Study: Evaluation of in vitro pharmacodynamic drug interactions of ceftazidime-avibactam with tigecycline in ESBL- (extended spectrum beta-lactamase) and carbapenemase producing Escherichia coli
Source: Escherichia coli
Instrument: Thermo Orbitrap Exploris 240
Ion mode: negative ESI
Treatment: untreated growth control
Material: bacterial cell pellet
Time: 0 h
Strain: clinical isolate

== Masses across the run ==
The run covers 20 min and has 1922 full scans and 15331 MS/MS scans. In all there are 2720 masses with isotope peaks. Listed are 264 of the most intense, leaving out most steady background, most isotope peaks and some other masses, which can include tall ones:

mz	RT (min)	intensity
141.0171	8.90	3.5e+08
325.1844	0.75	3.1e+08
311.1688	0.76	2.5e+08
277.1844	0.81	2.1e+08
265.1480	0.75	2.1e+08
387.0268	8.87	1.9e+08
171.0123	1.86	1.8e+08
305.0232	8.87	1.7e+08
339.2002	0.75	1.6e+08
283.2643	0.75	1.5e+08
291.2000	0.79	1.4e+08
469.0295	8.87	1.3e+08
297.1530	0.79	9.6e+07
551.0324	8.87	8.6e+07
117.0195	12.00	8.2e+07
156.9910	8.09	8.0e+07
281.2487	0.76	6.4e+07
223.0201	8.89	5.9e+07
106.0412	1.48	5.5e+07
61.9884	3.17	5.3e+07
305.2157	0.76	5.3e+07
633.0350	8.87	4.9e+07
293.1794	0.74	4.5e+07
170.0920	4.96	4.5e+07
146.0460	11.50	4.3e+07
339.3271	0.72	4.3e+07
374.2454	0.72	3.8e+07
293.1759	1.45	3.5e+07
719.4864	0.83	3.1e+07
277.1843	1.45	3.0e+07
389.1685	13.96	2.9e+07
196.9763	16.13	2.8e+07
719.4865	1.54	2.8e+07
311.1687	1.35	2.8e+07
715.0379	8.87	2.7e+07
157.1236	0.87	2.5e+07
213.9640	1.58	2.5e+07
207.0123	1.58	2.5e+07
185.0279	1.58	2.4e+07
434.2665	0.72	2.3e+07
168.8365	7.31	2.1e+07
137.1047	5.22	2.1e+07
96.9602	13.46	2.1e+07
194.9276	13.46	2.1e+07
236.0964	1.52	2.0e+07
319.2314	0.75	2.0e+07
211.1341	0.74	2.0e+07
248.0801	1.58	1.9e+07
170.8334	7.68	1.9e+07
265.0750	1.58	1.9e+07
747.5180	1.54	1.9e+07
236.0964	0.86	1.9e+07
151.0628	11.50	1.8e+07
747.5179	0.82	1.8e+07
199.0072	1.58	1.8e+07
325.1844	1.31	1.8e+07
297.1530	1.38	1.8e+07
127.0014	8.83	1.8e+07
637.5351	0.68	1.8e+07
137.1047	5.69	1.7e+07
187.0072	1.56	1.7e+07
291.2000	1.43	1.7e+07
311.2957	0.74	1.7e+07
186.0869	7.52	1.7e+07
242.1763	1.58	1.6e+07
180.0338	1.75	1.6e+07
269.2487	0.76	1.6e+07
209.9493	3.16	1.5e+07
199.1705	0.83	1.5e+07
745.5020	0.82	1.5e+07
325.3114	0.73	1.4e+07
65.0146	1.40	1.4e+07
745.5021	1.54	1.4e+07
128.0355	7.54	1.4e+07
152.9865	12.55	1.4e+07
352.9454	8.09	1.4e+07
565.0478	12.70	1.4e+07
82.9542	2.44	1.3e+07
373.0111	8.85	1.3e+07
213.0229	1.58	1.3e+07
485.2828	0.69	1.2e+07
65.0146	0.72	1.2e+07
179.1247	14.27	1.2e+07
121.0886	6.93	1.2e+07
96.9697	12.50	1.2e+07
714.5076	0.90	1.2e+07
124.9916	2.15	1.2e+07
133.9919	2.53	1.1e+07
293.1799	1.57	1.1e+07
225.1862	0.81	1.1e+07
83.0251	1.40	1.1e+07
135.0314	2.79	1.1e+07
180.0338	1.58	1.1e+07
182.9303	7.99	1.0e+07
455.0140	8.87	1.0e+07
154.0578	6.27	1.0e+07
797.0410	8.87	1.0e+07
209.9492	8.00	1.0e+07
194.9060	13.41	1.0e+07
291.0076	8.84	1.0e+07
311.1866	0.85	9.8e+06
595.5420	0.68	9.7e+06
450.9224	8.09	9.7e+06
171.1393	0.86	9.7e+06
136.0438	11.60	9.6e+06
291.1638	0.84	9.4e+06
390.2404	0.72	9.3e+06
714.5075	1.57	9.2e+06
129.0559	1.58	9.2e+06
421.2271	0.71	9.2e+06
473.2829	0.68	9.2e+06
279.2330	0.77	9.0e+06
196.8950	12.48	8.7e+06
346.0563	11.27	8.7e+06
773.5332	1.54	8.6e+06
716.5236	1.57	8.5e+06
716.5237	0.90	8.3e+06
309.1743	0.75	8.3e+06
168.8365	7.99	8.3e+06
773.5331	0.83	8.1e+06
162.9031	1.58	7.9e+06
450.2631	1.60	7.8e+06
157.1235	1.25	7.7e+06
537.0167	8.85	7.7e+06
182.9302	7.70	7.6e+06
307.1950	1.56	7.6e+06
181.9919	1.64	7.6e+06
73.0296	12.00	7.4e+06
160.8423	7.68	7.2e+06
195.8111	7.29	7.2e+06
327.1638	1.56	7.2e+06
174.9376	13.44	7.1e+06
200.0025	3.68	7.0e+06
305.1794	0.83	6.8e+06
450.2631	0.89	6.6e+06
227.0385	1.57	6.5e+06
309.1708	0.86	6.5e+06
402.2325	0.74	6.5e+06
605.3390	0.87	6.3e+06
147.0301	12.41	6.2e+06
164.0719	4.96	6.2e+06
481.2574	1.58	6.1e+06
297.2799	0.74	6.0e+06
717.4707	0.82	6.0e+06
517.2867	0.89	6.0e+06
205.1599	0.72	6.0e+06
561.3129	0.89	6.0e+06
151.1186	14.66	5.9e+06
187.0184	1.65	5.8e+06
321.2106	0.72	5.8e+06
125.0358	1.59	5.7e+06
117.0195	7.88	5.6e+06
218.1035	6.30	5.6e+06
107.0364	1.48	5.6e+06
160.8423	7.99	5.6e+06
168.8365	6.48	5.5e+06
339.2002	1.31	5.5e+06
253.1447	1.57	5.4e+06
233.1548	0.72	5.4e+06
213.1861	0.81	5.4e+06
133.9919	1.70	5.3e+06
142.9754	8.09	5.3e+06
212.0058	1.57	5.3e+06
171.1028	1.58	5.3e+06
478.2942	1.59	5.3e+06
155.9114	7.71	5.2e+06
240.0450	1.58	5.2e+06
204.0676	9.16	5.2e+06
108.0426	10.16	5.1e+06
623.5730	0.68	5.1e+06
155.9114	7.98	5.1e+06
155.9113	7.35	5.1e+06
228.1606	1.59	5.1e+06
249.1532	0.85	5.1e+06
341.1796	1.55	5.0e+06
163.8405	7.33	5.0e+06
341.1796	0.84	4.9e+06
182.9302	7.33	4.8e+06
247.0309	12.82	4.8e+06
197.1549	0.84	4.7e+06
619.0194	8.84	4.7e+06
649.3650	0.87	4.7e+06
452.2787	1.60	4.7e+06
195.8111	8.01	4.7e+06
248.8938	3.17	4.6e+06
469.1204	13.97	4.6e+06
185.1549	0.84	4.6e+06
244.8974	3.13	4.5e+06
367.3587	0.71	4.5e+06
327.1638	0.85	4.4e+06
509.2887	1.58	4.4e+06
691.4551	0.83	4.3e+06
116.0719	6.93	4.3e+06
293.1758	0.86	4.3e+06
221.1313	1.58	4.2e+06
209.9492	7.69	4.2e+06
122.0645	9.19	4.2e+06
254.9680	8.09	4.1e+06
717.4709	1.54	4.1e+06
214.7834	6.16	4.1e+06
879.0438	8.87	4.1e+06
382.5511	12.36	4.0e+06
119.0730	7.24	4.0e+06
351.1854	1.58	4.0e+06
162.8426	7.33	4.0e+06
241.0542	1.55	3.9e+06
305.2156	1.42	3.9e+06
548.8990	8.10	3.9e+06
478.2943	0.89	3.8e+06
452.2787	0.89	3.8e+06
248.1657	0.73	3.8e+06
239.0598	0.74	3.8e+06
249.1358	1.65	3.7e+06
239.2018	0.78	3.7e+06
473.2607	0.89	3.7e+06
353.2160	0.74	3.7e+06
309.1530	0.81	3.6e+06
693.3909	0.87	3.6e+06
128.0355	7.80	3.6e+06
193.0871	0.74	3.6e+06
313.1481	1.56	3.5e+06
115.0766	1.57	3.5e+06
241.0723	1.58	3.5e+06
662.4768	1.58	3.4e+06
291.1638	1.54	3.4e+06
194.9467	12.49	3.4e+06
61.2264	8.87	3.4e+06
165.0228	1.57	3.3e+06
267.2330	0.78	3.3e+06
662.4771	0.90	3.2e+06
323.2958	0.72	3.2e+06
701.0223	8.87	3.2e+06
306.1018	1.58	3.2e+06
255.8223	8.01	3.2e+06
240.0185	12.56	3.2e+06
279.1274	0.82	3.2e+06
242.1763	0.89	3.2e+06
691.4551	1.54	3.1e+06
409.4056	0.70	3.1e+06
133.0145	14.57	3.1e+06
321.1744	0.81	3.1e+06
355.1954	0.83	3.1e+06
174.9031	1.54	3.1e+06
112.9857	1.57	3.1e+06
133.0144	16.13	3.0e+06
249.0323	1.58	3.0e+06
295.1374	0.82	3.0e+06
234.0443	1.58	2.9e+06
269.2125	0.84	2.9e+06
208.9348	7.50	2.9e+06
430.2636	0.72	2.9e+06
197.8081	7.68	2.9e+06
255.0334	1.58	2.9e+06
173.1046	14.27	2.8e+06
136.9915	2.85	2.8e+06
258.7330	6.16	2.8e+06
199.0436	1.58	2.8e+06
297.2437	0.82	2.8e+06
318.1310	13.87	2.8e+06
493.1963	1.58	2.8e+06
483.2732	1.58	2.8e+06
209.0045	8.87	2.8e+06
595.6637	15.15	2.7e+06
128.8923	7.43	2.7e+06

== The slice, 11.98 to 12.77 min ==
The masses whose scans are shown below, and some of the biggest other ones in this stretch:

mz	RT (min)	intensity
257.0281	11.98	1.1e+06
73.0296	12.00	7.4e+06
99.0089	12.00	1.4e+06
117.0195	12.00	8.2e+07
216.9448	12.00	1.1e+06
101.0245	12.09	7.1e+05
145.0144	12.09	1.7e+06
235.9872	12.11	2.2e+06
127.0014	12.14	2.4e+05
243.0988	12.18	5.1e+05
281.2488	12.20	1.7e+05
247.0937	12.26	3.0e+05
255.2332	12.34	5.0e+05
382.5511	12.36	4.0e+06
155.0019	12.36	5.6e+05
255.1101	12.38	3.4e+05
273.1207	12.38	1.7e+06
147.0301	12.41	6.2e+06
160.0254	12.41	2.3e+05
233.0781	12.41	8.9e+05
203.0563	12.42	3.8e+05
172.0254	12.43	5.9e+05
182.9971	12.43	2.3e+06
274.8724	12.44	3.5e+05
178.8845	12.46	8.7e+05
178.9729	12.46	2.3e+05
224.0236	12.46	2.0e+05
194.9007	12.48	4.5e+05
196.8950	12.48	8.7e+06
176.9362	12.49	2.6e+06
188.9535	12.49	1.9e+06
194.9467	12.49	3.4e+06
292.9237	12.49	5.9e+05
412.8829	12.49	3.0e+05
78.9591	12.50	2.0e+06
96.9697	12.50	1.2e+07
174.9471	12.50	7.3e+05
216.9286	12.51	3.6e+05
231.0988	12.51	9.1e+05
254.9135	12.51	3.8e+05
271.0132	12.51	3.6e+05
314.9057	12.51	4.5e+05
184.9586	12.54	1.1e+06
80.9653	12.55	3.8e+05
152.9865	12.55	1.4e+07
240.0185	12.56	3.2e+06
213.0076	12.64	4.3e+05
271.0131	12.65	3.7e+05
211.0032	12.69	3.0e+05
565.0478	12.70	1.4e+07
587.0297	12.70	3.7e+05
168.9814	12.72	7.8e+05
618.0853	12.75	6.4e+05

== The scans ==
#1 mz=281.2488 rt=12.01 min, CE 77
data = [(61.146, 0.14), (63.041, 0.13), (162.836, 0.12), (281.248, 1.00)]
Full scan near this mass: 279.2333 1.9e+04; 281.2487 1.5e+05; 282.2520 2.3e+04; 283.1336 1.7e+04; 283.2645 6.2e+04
The ion is C18H33O2-. A better scan would help confirm this.

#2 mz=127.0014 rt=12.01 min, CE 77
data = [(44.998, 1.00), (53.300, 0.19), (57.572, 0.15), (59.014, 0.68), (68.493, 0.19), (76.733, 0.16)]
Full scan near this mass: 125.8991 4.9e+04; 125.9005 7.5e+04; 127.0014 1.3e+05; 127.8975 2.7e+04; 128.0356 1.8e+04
Probably not a sample metabolite as such: salt cluster ion, C3H4O4Na-.

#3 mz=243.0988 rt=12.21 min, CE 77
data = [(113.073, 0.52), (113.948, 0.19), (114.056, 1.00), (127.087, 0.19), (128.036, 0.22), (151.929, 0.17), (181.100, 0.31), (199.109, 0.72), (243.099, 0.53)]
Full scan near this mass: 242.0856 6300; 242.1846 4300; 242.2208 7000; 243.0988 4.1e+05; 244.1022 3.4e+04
The ion is C10H15N2O5-. Likely class: Carboxylic acids and derivatives.
Assigned peaks: 113.073 C5H9N2O-; 114.056 C5H8NO2-; 127.087 C6H11N2O-; 128.036 C5H6NO3-; 199.109 C9H15N2O3- (CO2 lost); 243.099 C10H15N2O5- precursor

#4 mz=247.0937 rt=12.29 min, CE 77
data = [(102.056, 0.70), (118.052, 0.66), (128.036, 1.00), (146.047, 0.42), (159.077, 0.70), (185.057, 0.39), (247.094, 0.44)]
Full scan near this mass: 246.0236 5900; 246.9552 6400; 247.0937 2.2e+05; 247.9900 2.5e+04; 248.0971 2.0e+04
Likely formula C9H16N2O6 ([M-H]-, ion C9H15N2O6-). Likely class: Carboxylic acids and derivatives.
Structure candidates for C9H16N2O6 [M-H]-, most likely first: Thr-Glu, CC(O)C(N)C(=O)NC(CCC(=O)O)C(=O)O (0.46); gamma-glutamylthreonine, CC(O)C(NC(=O)CCC(N)C(=O)O)C(=O)O (0.05); something else (0.49)
Assigned peaks: 102.056 C4H8NO2-; 118.052 C4H8NO3-; 128.036 C5H6NO3-; 146.047 C5H8NO4-; 159.077 C6H11N2O3- (C3H4O3 lost); 185.057 C7H9N2O4- (C2H6O2 lost); 247.094 C9H15N2O6- precursor

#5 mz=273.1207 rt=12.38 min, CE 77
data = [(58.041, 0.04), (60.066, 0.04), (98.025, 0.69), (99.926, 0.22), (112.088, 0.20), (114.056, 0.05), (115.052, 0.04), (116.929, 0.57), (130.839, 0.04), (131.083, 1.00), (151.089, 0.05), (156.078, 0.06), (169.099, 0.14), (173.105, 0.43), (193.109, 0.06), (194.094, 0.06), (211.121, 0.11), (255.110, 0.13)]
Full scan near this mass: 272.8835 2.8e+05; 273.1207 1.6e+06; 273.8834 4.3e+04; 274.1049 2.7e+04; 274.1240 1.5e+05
Likely formula C10H18N4O5 ([M-H]-, ion C10H17N4O5-). Likely class: Carboxylic acids and derivatives.
Structure candidates for C10H18N4O5 [M-H]-, most likely first: 5-carbamimidamido-2-(3-carboxypropanoylamino)pentanoic acid, NC(N)=NCCCC(NC(=O)CCC(=O)O)C(=O)O (0.37); something else (0.63)
Assigned peaks: 98.025 C4H4NO2-; 112.088 C5H10N3-; 114.056 C5H8NO2-; 115.052 C4H7N2O2-; 131.083 C5H11N2O2-; 151.089 C8H11N2O-; 156.078 C6H10N3O2-; 169.099 C8H13N2O2-; 173.105 C6H13N4O2-; 193.109 C9H13N4O- (CH4O4 lost); 194.094 C9H12N3O2- (CH5NO3 lost); 211.121 C9H15N4O2- (CH2O3 lost); 255.110 C10H15N4O4- (H2O lost)

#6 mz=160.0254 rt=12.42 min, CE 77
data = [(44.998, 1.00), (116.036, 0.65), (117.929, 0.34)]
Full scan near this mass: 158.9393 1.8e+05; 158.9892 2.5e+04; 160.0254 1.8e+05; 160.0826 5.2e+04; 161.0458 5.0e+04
Likely formula C5H7NO5 ([M-H]-, ion C5H6NO5-).
Structure candidates for C5H7NO5 [M-H]-, most likely first: N-Formyl-aspartic acid, O=CNC(CC(=O)O)C(=O)O (0.36); something else (0.64)
Assigned peaks: 44.998 CHO2-; 116.036 C4H6NO3- (CO2 lost)

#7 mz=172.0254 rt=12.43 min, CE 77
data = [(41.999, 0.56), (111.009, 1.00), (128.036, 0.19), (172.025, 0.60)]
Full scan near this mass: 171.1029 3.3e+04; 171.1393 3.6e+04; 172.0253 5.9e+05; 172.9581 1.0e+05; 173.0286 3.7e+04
Likely formula C6H7NO5 ([M-H]-, ion C6H6NO5-).
Structure candidates for C6H7NO5 [M-H]-, most likely first: 2,3,4-trihydroxy-5-oxocyclopentene-1-carboxamide, NC(=O)C1=C(O)C(O)C(O)C1=O (0.26); 4-oxa-1-azabicyclo[3.1.0]hexane-2,3-dicarboxylic acid, O=C(O)C1OC2CN2C1C(=O)O (0.08); something else (0.66)
Assigned peaks: 41.999 CNO-; 111.009 C5H3O3- (CH3NO2 lost); 128.036 C5H6NO3- (CO2 lost); 172.025 C6H6NO5- precursor

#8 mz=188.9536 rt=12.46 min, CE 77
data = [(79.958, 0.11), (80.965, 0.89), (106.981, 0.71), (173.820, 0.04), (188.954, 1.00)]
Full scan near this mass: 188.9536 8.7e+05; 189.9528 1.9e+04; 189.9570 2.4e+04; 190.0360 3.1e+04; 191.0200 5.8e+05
The ion is C2H5O6S2-.
Assigned peaks: 80.965 HO3S-; 106.981 C2H3O3S- (H2O3S lost); 188.954 C2H5O6S2- precursor

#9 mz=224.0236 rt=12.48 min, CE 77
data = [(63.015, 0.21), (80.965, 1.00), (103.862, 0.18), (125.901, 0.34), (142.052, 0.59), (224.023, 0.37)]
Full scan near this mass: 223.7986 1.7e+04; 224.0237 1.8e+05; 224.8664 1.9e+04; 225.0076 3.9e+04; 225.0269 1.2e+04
Ion formula probably C6H10NO6S-.
Assigned peaks: 80.965 HO3S-; 142.052 C6H8NO3- (H2O3S lost); 224.023 C6H10NO6S- precursor

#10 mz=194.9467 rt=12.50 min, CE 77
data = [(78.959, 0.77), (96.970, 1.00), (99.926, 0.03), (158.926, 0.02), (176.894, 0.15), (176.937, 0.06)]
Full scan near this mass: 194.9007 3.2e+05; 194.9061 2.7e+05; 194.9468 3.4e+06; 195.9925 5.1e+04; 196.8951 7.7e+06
Likely inorganic or metal-containing ion.

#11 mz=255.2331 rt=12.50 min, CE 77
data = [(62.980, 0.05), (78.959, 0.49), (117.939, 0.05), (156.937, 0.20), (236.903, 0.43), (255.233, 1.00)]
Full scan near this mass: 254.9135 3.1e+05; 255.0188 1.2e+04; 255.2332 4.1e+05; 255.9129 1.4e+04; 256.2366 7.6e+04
Ion formula probably C16H31O2-. Some main peaks are unassigned, so the spectrum may be mixed.

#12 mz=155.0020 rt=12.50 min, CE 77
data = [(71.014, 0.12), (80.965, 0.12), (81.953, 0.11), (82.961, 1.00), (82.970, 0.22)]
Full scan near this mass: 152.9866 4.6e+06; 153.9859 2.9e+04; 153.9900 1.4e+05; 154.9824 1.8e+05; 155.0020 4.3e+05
Likely inorganic or metal-containing ion.

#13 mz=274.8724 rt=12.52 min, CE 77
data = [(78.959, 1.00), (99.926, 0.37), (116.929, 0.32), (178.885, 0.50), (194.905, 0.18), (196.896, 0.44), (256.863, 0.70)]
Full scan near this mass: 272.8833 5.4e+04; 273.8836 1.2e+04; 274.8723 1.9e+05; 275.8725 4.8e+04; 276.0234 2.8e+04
Likely inorganic or metal-containing ion.

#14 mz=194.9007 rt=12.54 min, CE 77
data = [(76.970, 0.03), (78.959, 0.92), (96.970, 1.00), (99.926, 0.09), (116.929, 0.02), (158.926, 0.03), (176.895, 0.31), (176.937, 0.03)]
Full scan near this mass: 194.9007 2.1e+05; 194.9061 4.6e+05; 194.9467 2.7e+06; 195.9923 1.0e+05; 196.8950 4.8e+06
Likely inorganic or metal-containing ion. The spectrum may be mixed.

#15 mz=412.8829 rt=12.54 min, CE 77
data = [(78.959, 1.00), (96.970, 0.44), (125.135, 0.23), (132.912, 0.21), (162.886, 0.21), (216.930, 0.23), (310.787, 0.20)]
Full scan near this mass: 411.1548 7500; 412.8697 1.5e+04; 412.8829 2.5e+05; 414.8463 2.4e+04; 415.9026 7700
Likely inorganic or metal-containing ion.

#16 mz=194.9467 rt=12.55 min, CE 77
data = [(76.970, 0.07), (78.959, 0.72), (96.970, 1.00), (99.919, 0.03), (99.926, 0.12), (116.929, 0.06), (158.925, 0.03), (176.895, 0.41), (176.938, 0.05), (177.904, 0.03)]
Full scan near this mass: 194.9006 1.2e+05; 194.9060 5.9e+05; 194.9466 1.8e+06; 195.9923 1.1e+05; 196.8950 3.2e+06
Likely inorganic or metal-containing ion.

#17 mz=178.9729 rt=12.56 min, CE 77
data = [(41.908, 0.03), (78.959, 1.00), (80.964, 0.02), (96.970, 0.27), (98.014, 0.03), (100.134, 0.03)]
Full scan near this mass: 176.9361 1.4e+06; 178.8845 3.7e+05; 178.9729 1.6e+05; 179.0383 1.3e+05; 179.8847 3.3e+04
Ion formula probably C2H5NaO6P-. This ion alone may not settle the call. The spectrum may be mixed.
Assigned peaks: 78.959 O3P-; 96.970 H2O4P- (C2H3NaO2 lost)

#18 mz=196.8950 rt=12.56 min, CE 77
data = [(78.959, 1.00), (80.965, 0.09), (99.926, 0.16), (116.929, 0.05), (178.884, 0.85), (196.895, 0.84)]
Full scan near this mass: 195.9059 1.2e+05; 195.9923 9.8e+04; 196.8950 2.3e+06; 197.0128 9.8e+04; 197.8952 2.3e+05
Likely inorganic or metal-containing ion.

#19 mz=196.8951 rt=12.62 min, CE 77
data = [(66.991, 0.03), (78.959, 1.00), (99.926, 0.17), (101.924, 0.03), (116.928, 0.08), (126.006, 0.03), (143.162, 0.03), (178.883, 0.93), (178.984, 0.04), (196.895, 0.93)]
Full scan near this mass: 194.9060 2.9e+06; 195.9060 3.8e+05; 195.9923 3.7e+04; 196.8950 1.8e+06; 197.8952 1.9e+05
Likely inorganic or metal-containing ion.

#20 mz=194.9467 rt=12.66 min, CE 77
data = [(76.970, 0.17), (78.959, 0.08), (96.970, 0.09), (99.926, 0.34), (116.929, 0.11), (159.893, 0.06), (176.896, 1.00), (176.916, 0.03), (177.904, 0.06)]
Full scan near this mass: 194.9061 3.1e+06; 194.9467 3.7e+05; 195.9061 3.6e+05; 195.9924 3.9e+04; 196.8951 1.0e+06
Likely inorganic or metal-containing ion. The spectrum may be mixed.

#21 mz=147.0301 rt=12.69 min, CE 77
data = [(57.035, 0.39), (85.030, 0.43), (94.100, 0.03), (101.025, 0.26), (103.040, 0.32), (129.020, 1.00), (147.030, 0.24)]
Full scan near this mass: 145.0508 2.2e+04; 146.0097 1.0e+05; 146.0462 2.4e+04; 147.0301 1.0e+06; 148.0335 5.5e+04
Putatively 2-Hydroxyglutaric acid (C5H8O5, [M-H]-): O=C(O)CCC(O)C(=O)O Could also be 3-Hydroxyglutaric acid (O=C(O)CC(O)CC(=O)O). Compound class: Hydroxy acids and derivatives.
Assigned peaks: 57.035 C3H5O- (C2H2O4 lost); 85.030 C4H5O2- (CH2O3 lost); 101.025 C4H5O3- (CH2O2 lost); 103.040 C4H7O3- (CO2 lost); 129.020 C5H5O4- (H2O lost); 147.030 C5H7O5- precursor

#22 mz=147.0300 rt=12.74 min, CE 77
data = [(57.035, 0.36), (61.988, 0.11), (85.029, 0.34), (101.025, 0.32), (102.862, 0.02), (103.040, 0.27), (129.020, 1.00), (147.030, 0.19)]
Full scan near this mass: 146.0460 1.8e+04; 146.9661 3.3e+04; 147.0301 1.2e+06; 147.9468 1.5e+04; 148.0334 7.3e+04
[M-H]-, C5H8O5, O=C(O)CCC(O)C(=O)O, 2-Hydroxyglutaric acid [level 2] The isomer 3-Hydroxyglutaric acid (O=C(O)CC(O)CC(=O)O) fits about as well. Compound class: Organic acids and derivatives / Hydroxy acids and derivatives.
Assigned peaks: 57.035 C3H5O- (C2H2O4 lost); 85.029 C4H5O2- (CH2O3 lost); 101.025 C4H5O3- (CH2O2 lost); 103.040 C4H7O3- (CO2 lost); 129.020 C5H5O4- (H2O lost); 147.030 C5H7O5- precursor

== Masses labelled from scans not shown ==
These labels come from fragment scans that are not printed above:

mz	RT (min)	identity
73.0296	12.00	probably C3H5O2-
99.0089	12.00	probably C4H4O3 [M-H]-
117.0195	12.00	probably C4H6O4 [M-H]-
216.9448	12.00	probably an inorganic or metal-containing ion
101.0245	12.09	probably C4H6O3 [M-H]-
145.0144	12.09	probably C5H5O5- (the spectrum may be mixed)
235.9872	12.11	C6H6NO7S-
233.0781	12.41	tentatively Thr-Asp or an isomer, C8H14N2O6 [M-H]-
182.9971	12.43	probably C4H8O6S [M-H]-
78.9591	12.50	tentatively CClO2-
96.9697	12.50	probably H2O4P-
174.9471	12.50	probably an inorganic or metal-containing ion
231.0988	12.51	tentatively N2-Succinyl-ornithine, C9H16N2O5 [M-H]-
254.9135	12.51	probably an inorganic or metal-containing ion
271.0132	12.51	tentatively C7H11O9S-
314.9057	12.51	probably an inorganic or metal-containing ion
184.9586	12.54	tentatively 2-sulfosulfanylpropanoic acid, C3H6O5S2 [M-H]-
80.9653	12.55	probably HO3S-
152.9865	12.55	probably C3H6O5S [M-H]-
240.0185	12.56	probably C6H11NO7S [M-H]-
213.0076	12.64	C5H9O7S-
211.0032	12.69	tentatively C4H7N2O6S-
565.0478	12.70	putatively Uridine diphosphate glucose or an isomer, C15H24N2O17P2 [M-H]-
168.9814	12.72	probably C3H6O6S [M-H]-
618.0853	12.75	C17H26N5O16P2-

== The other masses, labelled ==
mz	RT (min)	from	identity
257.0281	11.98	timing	probably [2M+Na-2H]- of the molecule that gives 117.0195 (C4H6O4)
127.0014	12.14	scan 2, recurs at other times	probably a salt cluster ion (perhaps background, or a peak's tail)
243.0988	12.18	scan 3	C10H15N2O5-
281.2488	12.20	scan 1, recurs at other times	probably C18H33O2- (perhaps background, or a peak's tail)
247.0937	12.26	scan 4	probably C9H16N2O6 [M-H]-
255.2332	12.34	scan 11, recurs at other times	tentatively C16H31O2- (the spectrum may be mixed) (perhaps background, or a peak's tail)
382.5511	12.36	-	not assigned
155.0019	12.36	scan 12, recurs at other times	probably an inorganic or metal-containing ion (perhaps background, or a peak's tail)
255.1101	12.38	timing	probably [M-H-H2O]- of the molecule that gives 273.1207 (C10H18N4O5)
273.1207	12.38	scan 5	probably C10H18N4O5 [M-H]-
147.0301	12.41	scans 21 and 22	putatively 2-Hydroxyglutaric acid or an isomer, C5H8O5 [M-H]-
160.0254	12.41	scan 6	probably C5H7NO5 [M-H]-
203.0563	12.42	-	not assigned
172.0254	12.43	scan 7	probably C6H7NO5 [M-H]-
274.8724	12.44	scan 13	probably an inorganic or metal-containing ion
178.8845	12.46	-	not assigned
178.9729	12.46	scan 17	tentatively C2H5NaO6P- (the spectrum may be mixed)
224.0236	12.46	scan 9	tentatively C6H10NO6S-
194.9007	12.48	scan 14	probably an inorganic or metal-containing ion
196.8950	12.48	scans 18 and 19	probably an inorganic or metal-containing ion
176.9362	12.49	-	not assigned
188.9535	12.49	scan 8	C2H5O6S2-
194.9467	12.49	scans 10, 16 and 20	probably an inorganic or metal-containing ion
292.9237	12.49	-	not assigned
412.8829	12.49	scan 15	probably an inorganic or metal-containing ion
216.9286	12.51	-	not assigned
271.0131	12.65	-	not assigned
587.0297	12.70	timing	probably [M+Na-2H]- of the molecule that gives 565.0478 (putatively Uridine diphosphate glucose or an isomer)

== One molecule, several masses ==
- At 12.00 min, 2 masses probably come from one molecule, C4H6O4: 117.0195 [M-H]- and 257.0281 [2M+Na-2H]-.
- At 12.38 min, 2 masses probably come from one molecule, C10H18N4O5: 273.1207 [M-H]- and 255.1101 [M-H-H2O]-.
- At 12.70 min, 2 masses probably come from one molecule, putatively Uridine diphosphate glucose or an isomer (C15H24N2O17P2): 565.0478 [M-H]- and 587.0297 [M+Na-2H]-.